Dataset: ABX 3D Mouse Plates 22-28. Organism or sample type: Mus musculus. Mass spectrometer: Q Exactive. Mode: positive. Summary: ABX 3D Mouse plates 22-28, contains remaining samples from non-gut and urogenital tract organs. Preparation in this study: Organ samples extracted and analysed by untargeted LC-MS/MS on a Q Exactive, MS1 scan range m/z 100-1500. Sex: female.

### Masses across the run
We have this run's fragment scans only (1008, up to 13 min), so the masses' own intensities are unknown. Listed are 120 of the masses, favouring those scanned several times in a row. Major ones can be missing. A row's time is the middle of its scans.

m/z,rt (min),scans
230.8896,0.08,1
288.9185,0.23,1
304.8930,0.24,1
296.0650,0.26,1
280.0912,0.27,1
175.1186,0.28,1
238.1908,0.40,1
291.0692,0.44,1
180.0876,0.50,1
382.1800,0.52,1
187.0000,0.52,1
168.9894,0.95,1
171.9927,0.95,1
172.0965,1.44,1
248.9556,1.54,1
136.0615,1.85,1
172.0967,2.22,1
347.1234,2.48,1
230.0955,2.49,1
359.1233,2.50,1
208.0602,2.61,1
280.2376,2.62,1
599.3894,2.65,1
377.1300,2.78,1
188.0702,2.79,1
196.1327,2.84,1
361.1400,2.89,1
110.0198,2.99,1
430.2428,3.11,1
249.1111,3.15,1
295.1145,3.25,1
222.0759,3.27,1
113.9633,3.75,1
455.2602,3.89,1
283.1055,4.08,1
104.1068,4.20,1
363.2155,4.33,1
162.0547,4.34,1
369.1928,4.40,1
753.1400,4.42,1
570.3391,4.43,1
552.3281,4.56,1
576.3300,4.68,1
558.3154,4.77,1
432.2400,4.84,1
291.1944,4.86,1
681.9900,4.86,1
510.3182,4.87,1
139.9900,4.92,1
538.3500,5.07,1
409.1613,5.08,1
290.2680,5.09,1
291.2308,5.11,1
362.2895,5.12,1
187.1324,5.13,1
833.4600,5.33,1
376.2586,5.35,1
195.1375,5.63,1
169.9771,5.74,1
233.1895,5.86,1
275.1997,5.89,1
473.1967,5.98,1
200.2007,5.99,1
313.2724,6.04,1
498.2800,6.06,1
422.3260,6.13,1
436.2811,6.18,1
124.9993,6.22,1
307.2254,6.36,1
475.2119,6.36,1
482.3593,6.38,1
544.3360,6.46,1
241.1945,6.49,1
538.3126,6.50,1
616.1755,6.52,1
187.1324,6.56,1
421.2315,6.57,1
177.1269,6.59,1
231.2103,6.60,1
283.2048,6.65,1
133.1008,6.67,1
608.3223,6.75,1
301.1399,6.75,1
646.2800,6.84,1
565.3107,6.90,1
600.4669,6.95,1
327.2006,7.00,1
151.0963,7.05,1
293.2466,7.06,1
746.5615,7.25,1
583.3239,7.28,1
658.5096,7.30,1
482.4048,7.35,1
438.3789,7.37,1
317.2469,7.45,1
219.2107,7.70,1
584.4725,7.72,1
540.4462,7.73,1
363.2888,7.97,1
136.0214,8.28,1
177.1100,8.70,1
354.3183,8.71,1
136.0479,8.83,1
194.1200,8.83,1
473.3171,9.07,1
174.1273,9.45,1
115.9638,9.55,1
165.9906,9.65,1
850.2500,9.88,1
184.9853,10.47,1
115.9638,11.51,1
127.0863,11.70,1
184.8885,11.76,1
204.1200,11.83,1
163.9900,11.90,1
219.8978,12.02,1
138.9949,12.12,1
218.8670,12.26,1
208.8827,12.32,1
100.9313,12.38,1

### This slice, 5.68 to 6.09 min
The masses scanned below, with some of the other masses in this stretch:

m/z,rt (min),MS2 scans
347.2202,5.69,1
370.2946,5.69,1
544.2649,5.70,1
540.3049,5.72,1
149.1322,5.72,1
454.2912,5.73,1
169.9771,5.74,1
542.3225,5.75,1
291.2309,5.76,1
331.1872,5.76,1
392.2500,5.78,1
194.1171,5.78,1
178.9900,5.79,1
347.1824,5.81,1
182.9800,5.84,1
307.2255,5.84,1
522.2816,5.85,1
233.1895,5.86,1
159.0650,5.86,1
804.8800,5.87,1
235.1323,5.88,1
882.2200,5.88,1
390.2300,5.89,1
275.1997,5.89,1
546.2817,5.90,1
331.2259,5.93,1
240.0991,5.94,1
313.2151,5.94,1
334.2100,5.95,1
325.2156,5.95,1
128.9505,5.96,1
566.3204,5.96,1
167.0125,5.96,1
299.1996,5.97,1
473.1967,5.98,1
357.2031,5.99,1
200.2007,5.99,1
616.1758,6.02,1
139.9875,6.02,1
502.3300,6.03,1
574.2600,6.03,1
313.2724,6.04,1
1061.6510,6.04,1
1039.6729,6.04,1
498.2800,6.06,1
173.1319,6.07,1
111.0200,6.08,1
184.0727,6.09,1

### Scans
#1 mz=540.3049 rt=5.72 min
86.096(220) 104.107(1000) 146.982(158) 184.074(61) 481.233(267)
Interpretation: Ion C26H48NNaO7P+, likely [M+Na]+ of C26H48NO7P; structure open. Likely class: Glycerophospholipids.
Annotated peaks: 86.096 C5H12N+; 104.107 C5H14NO+; 146.982 C2H5NaO4P+; 481.233 C23H39NaO7P+ (loss of C3H9N)

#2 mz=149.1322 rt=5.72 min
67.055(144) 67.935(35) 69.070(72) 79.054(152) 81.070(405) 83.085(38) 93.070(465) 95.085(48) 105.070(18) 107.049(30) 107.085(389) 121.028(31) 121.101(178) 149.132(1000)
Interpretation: Composition C11H17+; not identified further.
Annotated peaks: 67.055 C5H7+ (loss of C6H10); 69.070 C5H9+ (loss of C6H8); 79.054 C6H7+ (loss of C5H10); 81.070 C6H9+ (loss of C5H8); 83.085 C6H11+ (loss of C5H6); 93.070 C7H9+ (loss of C4H8); 95.085 C7H11+ (loss of C4H6); 107.085 C8H11+ (loss of C3H6); 121.101 C9H13+ (loss of C2H4); 149.132 precursor

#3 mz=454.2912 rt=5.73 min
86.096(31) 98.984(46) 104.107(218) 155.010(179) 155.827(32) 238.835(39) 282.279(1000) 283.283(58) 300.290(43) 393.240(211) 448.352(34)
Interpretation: Likely the lipid LPE 16:0 (C21H44NO7P, [M+H]+).
Annotated peaks: 98.984 H4O4P+; 104.107 C5H14NO+; 155.010 C3H8O5P+; 282.279 C18H36NO+ (loss of C3H9O6P); 300.290 C18H38NO2+ (loss of C3H7O5P); 393.240 C19H38O6P+ (loss of C2H7NO)

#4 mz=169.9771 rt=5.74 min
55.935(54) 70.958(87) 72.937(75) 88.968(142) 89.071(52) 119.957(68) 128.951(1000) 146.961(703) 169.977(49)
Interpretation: Likely inorganic or metal-containing ion.

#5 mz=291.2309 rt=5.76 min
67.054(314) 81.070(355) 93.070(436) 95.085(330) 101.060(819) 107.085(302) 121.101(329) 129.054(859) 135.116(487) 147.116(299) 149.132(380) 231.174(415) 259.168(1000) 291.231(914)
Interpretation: Composition C19H31O2+; not identified further.
Annotated peaks: 67.054 C5H7+; 81.070 C6H9+; 93.070 C7H9+ (loss of C12H22O2); 95.085 C7H11+ (loss of C12H20O2); 101.060 C5H9O2+ (loss of C14H22); 107.085 C8H11+ (loss of C11H20O2); 121.101 C9H13+ (loss of C10H18O2); 135.116 C10H15+ (loss of C9H16O2); 147.116 C11H15+ (loss of C8H16O2); 149.132 C11H17+ (loss of C8H14O2); 231.174 C16H23O+ (loss of C3H8O); 291.231 precursor

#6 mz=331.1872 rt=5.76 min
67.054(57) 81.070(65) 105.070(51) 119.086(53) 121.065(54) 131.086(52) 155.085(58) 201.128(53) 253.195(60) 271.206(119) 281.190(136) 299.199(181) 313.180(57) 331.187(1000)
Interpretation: Ion formula probably C18H28NaO4+.
Annotated peaks: 67.054 C5H7+; 81.070 C6H9+; 105.070 C8H9+; 119.086 C9H11+; 121.065 C8H9O+; 131.086 C10H11+; 155.085 C12H11+; 201.128 C14H17O+; 331.187 precursor

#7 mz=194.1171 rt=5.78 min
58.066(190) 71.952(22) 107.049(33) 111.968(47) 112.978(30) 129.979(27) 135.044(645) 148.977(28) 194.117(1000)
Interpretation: Tentatively (4-carboxyphenyl)methyl-trimethylazanium, C[N+](C)(C)Cc1ccc(C(=O)O)cc1 (C11H16NO2, [M]+).
Annotated peaks: 58.066 C3H8N+ (loss of C8H8O2); 107.049 C7H7O+ (loss of C4H9NO); 135.044 C8H7O2+ (loss of C3H9N); 194.117 precursor
Ranked candidates for C11H16NO2 [M]+: 57% (4-carboxyphenyl)methyl-trimethylazanium, C[N+](C)(C)Cc1ccc(C(=O)O)cc1; 6% (3-carboxyphenyl)methyl-trimethylazanium, C[N+](C)(C)Cc1cccc(C(=O)O)c1; 37% not listed

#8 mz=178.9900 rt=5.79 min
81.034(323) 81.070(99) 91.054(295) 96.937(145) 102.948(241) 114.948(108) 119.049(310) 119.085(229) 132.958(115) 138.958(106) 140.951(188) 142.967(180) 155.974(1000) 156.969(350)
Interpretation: Likely inorganic or metal-containing ion.

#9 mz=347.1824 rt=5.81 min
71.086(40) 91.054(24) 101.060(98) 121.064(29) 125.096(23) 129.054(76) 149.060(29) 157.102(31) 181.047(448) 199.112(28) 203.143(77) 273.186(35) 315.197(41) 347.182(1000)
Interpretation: Fragments with one fitting formula: 157.102 C12H13+, 129.054 C6H9O3+, 121.064 C8H9O+, 101.060 C5H9O2+, 91.054 C7H7+, 71.086 C5H11+.

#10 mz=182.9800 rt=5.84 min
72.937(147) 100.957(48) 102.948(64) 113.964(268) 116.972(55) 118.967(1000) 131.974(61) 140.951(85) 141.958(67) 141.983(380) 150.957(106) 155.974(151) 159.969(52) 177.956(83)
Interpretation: Likely inorganic or metal-containing ion.

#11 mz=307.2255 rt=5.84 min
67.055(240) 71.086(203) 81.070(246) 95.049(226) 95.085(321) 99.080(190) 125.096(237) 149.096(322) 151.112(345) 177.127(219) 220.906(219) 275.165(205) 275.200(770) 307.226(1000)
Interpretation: Composition C19H31O3+; not identified further.
Annotated peaks: 67.055 C5H7+; 71.086 C5H11+; 81.070 C6H9+; 95.049 C6H7O+; 95.085 C7H11+; 99.080 C6H11O+; 125.096 C8H13O+ (loss of C11H18O2); 149.096 C10H13O+ (loss of C9H18O2); 151.112 C10H15O+ (loss of C9H16O2); 177.127 C12H17O+ (loss of C7H14O2); 275.200 C18H27O2+ (loss of CH4O); 307.226 precursor

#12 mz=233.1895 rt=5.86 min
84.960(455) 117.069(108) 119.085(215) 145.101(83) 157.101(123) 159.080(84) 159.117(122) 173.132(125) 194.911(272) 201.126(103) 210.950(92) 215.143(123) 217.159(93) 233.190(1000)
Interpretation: Composition C16H25O+; not identified further. This scan alone may not settle the call.

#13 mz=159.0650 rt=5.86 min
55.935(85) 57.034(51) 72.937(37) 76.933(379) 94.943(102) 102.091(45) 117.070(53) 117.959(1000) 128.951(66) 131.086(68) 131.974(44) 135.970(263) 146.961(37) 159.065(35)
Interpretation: Ion formula probably C7H11O4+. This scan alone may not settle the call. Some main peaks are unassigned, so the spectrum may be mixed.

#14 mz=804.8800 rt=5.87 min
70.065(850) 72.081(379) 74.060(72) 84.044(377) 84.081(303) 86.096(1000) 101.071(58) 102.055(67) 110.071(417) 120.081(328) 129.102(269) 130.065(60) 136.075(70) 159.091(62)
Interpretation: Fragments with one fitting formula: 159.091 C10H11N2+, 136.075 C8H10NO+, 130.065 C9H8N+, 120.081 C8H10N+, 110.071 C5H8N3+, 102.055 C4H8NO2+, 101.071 C4H9N2O+, 86.096 C5H12N+, 84.081 C5H10N+, 84.044 C4H6NO+, 74.060 C3H8NO+, 72.081 C4H10N+, 70.065 C4H8N+.

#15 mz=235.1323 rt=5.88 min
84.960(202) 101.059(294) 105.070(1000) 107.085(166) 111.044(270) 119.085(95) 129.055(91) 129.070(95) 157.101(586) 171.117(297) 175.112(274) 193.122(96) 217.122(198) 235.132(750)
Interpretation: Composition C14H19O3+; not identified further.
Annotated peaks: 101.059 C5H9O2+ (loss of C9H10O); 105.070 C8H9+ (loss of C6H10O3); 107.085 C8H11+ (loss of C6H8O3); 111.044 C6H7O2+ (loss of C8H12O); 119.085 C9H11+ (loss of C5H8O3); 129.055 C6H9O3+ (loss of C8H10); 129.070 C10H9+ (loss of C4H10O3); 157.101 C12H13+ (loss of C2H6O3); 171.117 C13H15+ (loss of CH2O2 + H2O); 175.112 C12H15O+ (loss of C2H4O2); 193.122 C12H17O2+ (loss of C2H2O); 217.122 C14H17O2+ (loss of H2O); 235.132 precursor

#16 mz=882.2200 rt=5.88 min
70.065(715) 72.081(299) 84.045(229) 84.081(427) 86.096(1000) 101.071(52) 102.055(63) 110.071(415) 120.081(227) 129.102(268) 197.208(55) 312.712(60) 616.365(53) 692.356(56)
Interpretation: Fragments with one fitting formula: 129.102 C6H13N2O+, 120.081 C8H10N+, 110.071 C5H8N3+, 102.055 C4H8NO2+, 101.071 C4H9N2O+, 86.096 C5H12N+, 84.081 C5H10N+, 84.045 C4H6NO+, 72.081 C4H10N+, 70.065 C4H8N+.

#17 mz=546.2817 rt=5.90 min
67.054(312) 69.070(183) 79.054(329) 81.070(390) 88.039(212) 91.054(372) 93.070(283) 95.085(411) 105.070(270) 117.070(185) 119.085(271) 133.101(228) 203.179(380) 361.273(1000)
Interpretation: A weak lead: LPS 20:4, C26H44NO9P, [M+H]+.
Annotated peaks: 67.054 C5H7+; 69.070 C5H9+; 79.054 C6H7+; 81.070 C6H9+; 88.039 C3H6NO2+; 91.054 C7H7+; 93.070 C7H9+; 95.085 C7H11+; 105.070 C8H9+; 117.070 C9H9+; 119.085 C9H11+; 133.101 C10H13+; 203.179 C15H23+; 361.273 C23H37O3+ (loss of C3H8NO6P)

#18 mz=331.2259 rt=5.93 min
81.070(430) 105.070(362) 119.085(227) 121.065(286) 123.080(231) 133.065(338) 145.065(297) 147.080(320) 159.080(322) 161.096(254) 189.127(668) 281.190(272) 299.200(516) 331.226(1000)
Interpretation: Composition C21H31O3+; not identified further.
Annotated peaks: 81.070 C6H9+; 105.070 C8H9+; 119.085 C9H11+; 121.065 C8H9O+; 123.080 C8H11O+; 133.065 C9H9O+ (loss of C12H22O2); 145.065 C10H9O+ (loss of C11H22O2); 147.080 C10H11O+ (loss of C11H20O2); 159.080 C11H11O+ (loss of C10H20O2); 161.096 C11H13O+ (loss of C10H18O2); 189.127 C13H17O+ (loss of C8H14O2); 281.190 C20H25O+; 299.200 C20H27O2+ (loss of CH4O); 331.226 precursor
Ranked candidates for C21H32O4 [M+H-H2O]+: 13% CCCCCC(O)C=CC1=C(CC=CCCCC(=O)OC)C(=O)CC1; 87% not listed

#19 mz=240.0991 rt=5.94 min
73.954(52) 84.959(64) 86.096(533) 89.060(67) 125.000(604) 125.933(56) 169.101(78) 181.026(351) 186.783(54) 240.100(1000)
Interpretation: Composition C8H19NO5P+; not identified further. Likely class: Organic phosphoric acids and derivatives.
Annotated peaks: 86.096 C5H12N+ (loss of C3H7O5P); 89.060 C4H9O2+ (loss of C4H10NO3P); 125.000 C2H6O4P+ (loss of C6H13NO); 181.026 C5H10O5P+ (loss of C3H9N); 240.100 precursor

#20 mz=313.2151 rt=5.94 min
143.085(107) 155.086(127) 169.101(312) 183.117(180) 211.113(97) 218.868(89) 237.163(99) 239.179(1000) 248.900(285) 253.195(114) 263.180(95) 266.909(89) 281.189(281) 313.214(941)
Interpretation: Ion formula probably C21H29O2+.
Annotated peaks: 143.085 C11H11+ (loss of C10H18O2); 155.086 C12H11+ (loss of C9H18O2); 169.101 C13H13+ (loss of C8H16O2); 183.117 C14H15+ (loss of C7H14O2); 237.163 C18H21+ (loss of C3H8O2); 239.179 C18H23+ (loss of C3H6O2); 253.195 C19H25+ (loss of C2H4O2); 263.180 C20H23+; 281.189 C20H25O+ (loss of CH4O); 313.214 precursor

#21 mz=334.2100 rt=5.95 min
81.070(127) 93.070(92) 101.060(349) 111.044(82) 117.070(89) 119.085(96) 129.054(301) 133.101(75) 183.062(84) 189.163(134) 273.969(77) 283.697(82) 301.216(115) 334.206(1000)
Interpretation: Fragments with one fitting formula: 133.101 C10H13+, 129.054 C6H9O3+, 119.085 C9H11+, 117.070 C9H9+, 111.044 C6H7O2+, 101.060 C5H9O2+, 93.070 C7H9+, 81.070 C6H9+.

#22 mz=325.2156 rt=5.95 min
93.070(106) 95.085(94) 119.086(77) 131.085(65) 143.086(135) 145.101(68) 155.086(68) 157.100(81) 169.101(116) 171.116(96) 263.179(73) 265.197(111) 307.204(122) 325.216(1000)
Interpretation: Composition C22H29O2+; not identified further. Likely class: Steroids and steroid derivatives.
Annotated peaks: 93.070 C7H9+; 95.085 C7H11+; 119.086 C9H11+; 131.085 C10H11+ (loss of C12H18O2); 143.086 C11H11+ (loss of C11H18O2); 145.101 C11H13+ (loss of C11H16O2); 155.086 C12H11+ (loss of C10H18O2); 157.100 C12H13+ (loss of C10H16O2); 169.101 C13H13+ (loss of C9H16O2); 171.116 C13H15+ (loss of C9H14O2); 263.179 C20H23+ (loss of C2H6O2); 307.204 C22H27O+ (loss of H2O); 325.216 precursor

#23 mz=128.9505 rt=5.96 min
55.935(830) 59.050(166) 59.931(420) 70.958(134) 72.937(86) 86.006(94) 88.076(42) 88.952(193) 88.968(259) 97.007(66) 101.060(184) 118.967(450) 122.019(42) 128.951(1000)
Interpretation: Likely inorganic or metal-containing ion.

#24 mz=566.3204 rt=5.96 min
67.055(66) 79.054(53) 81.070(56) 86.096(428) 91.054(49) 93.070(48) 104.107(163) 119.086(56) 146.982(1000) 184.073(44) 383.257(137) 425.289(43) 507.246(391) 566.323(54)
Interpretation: Ion C28H50NNaO7P+, likely [M+Na]+ of C28H50NO7P; structure open. Likely class: Glycerophospholipids.
Annotated peaks: 67.055 C5H7+; 79.054 C6H7+; 81.070 C6H9+; 86.096 C5H12N+; 91.054 C7H7+; 93.070 C7H9+; 104.107 C5H14NO+; 119.086 C9H11+; 146.982 C2H5NaO4P+; 507.246 C25H41NaO7P+ (loss of C3H9N); 566.323 precursor

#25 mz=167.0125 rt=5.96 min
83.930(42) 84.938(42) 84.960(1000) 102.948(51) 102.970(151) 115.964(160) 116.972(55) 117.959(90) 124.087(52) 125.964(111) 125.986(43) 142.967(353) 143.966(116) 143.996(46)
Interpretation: Likely inorganic or metal-containing ion.

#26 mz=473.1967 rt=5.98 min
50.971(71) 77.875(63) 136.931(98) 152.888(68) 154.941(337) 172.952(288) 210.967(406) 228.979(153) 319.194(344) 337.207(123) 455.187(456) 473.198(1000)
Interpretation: Ranked ion formulas (unconfirmed): C24H34NaO6S+ 0.47. Precursor loses H2O to 455.187.

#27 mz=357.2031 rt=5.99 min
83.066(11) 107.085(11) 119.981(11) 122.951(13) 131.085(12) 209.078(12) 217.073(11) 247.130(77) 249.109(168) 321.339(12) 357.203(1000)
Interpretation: Ion C20H30NaO4+, likely [M+Na]+ of C20H30O4; structure open.
Annotated peaks: 107.085 C8H11+; 131.085 C10H11+; 209.078 C9H14NaO4+ (loss of C11H16); 247.130 C13H20NaO3+ (loss of C7H10O); 249.109 C12H18NaO4+ (loss of C8H12); 357.203 precursor
Ranked candidates for C20H30O4 [M+Na]+: 10% bis[(4-methylcyclohex-3-en-1-yl)methyl] butanedioate, CC1=CCC(COC(=O)CCC(=O)OCC2CC=C(C)CC2)CC1; 4% COC(=O)C(C(=O)OC1CC2CCC1CC2)C1CC2CCC1CC2; 86% not listed

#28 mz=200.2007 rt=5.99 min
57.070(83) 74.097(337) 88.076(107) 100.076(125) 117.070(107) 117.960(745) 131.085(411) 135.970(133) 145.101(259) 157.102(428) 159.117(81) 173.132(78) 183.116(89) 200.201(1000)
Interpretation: Composition C12H26NO+; not identified further. This scan alone may not settle the call. Some main peaks are unassigned, so the spectrum may be mixed.

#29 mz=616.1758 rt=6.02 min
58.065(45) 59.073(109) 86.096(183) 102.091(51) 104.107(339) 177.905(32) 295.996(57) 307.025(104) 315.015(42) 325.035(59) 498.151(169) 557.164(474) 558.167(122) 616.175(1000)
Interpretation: Fragments with one fitting formula: 104.107 C5H14NO+, 102.091 C5H12NO+, 86.096 C5H12N+, 58.065 C3H8N+.

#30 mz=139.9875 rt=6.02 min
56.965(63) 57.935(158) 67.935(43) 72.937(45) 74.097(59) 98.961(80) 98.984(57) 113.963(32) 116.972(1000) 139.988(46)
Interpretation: Likely inorganic or metal-containing ion.

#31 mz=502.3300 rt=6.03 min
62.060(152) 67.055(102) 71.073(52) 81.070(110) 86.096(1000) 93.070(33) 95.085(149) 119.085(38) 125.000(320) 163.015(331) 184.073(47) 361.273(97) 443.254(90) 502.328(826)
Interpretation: Ion C26H49NO6P+, likely [M+H]+ of C26H48NO6P; structure open. Likely class: Glycerophospholipids.
Annotated peaks: 62.060 C2H8NO+; 67.055 C5H7+; 81.070 C6H9+; 86.096 C5H12N+; 95.085 C7H11+; 125.000 C2H6O4P+; 163.015 C5H8O4P+; 184.073 C5H15NO4P+; 361.273 C23H37O3+; 443.254 C23H40O6P+ (loss of C3H9N); 502.328 precursor

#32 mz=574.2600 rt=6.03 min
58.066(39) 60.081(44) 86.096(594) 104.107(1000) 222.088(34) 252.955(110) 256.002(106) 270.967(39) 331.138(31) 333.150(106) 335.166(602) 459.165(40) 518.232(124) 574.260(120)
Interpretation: Fragments with one fitting formula: 104.107 C5H14NO+, 86.096 C5H12N+.

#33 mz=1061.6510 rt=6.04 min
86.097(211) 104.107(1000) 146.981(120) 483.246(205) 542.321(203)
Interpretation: Composition C52H100N2NaO14P2+; not identified further.
Annotated peaks: 86.097 C5H12N+; 104.107 C5H14NO+; 146.981 C2H5NaO4P+

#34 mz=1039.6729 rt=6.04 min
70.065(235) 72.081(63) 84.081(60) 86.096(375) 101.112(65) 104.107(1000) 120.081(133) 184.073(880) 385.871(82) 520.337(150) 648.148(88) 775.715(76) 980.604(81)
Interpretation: Ion formula probably C52H101N2O14P2+. Likely class: Glycerophospholipids.
Annotated peaks: 70.065 C4H8N+; 72.081 C4H10N+; 84.081 C5H10N+; 86.096 C5H12N+; 104.107 C5H14NO+; 120.081 C8H10N+; 184.073 C5H15NO4P+

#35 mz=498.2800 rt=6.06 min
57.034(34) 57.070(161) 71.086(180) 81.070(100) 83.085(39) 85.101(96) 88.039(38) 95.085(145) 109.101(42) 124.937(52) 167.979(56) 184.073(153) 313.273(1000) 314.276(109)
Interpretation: Likely the lipid LPS 16:0 (C22H44NO9P, [M+H]+).
Annotated peaks: 57.070 C4H9+; 71.086 C5H11+; 81.070 C6H9+; 85.101 C6H13+; 95.085 C7H11+; 109.101 C8H13+; 184.073 C5H15NO4P+; 313.273 C19H37O3+ (loss of C3H8NO6P)

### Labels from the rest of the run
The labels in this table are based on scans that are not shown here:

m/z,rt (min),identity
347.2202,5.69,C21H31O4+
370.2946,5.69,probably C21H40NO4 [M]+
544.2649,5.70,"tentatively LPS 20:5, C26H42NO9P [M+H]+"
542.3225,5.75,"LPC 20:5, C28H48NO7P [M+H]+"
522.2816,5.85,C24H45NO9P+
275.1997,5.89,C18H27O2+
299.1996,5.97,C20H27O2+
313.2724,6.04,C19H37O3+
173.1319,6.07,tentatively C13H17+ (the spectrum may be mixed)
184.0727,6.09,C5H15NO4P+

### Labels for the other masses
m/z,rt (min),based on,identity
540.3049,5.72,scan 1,probably C26H48NO7P [M+Na]+
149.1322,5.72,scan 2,C11H17+
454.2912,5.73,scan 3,"likely LPE 16:0, C21H44NO7P [M+H]+"
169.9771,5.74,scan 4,probably an inorganic or metal-containing ion
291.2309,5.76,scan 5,C19H31O2+
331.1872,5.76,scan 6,tentatively C18H28NaO4+
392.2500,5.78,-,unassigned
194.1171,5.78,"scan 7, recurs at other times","tentatively (4-carboxyphenyl)methyl-trimethylazanium, C11H16NO2 [M]+, usually a lab contaminant (perhaps background, or a peak's tail)"
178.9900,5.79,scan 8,probably an inorganic or metal-containing ion
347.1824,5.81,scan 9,unassigned
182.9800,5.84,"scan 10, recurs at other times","probably an inorganic or metal-containing ion (perhaps background, or a peak's tail)"
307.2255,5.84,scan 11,C19H31O3+
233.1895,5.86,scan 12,probably C16H25O+
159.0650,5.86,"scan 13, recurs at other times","tentatively C7H11O4+ (the spectrum may be mixed) (perhaps background, or a peak's tail)"
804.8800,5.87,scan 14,unassigned
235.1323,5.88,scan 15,C14H19O3+
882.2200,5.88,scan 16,unassigned
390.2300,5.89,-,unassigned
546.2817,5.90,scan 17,"tentatively LPS 20:4, C26H44NO9P [M+H]+"
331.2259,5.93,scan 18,C21H31O3+
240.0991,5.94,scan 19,C8H19NO5P+
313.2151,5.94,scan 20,tentatively C21H29O2+
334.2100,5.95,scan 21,unassigned
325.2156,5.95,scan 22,C22H29O2+
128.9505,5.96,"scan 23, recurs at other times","probably an inorganic or metal-containing ion (perhaps background, or a peak's tail)"
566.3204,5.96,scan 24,probably C28H50NO7P [M+Na]+
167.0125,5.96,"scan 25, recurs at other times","probably an inorganic or metal-containing ion (perhaps background, or a peak's tail)"
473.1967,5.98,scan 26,unassigned
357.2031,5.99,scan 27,probably C20H30O4 [M+Na]+
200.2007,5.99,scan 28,probably C12H26NO+ (the spectrum may be mixed)
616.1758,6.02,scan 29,unassigned
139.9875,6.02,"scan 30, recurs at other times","probably an inorganic or metal-containing ion (perhaps background, or a peak's tail)"
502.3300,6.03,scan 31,probably C26H48NO6P [M+H]+
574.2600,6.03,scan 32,unassigned
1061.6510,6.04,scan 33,C52H100N2NaO14P2+
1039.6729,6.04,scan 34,tentatively C52H101N2O14P2+
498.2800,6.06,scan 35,"likely LPS 16:0, C22H44NO9P [M+H]+"
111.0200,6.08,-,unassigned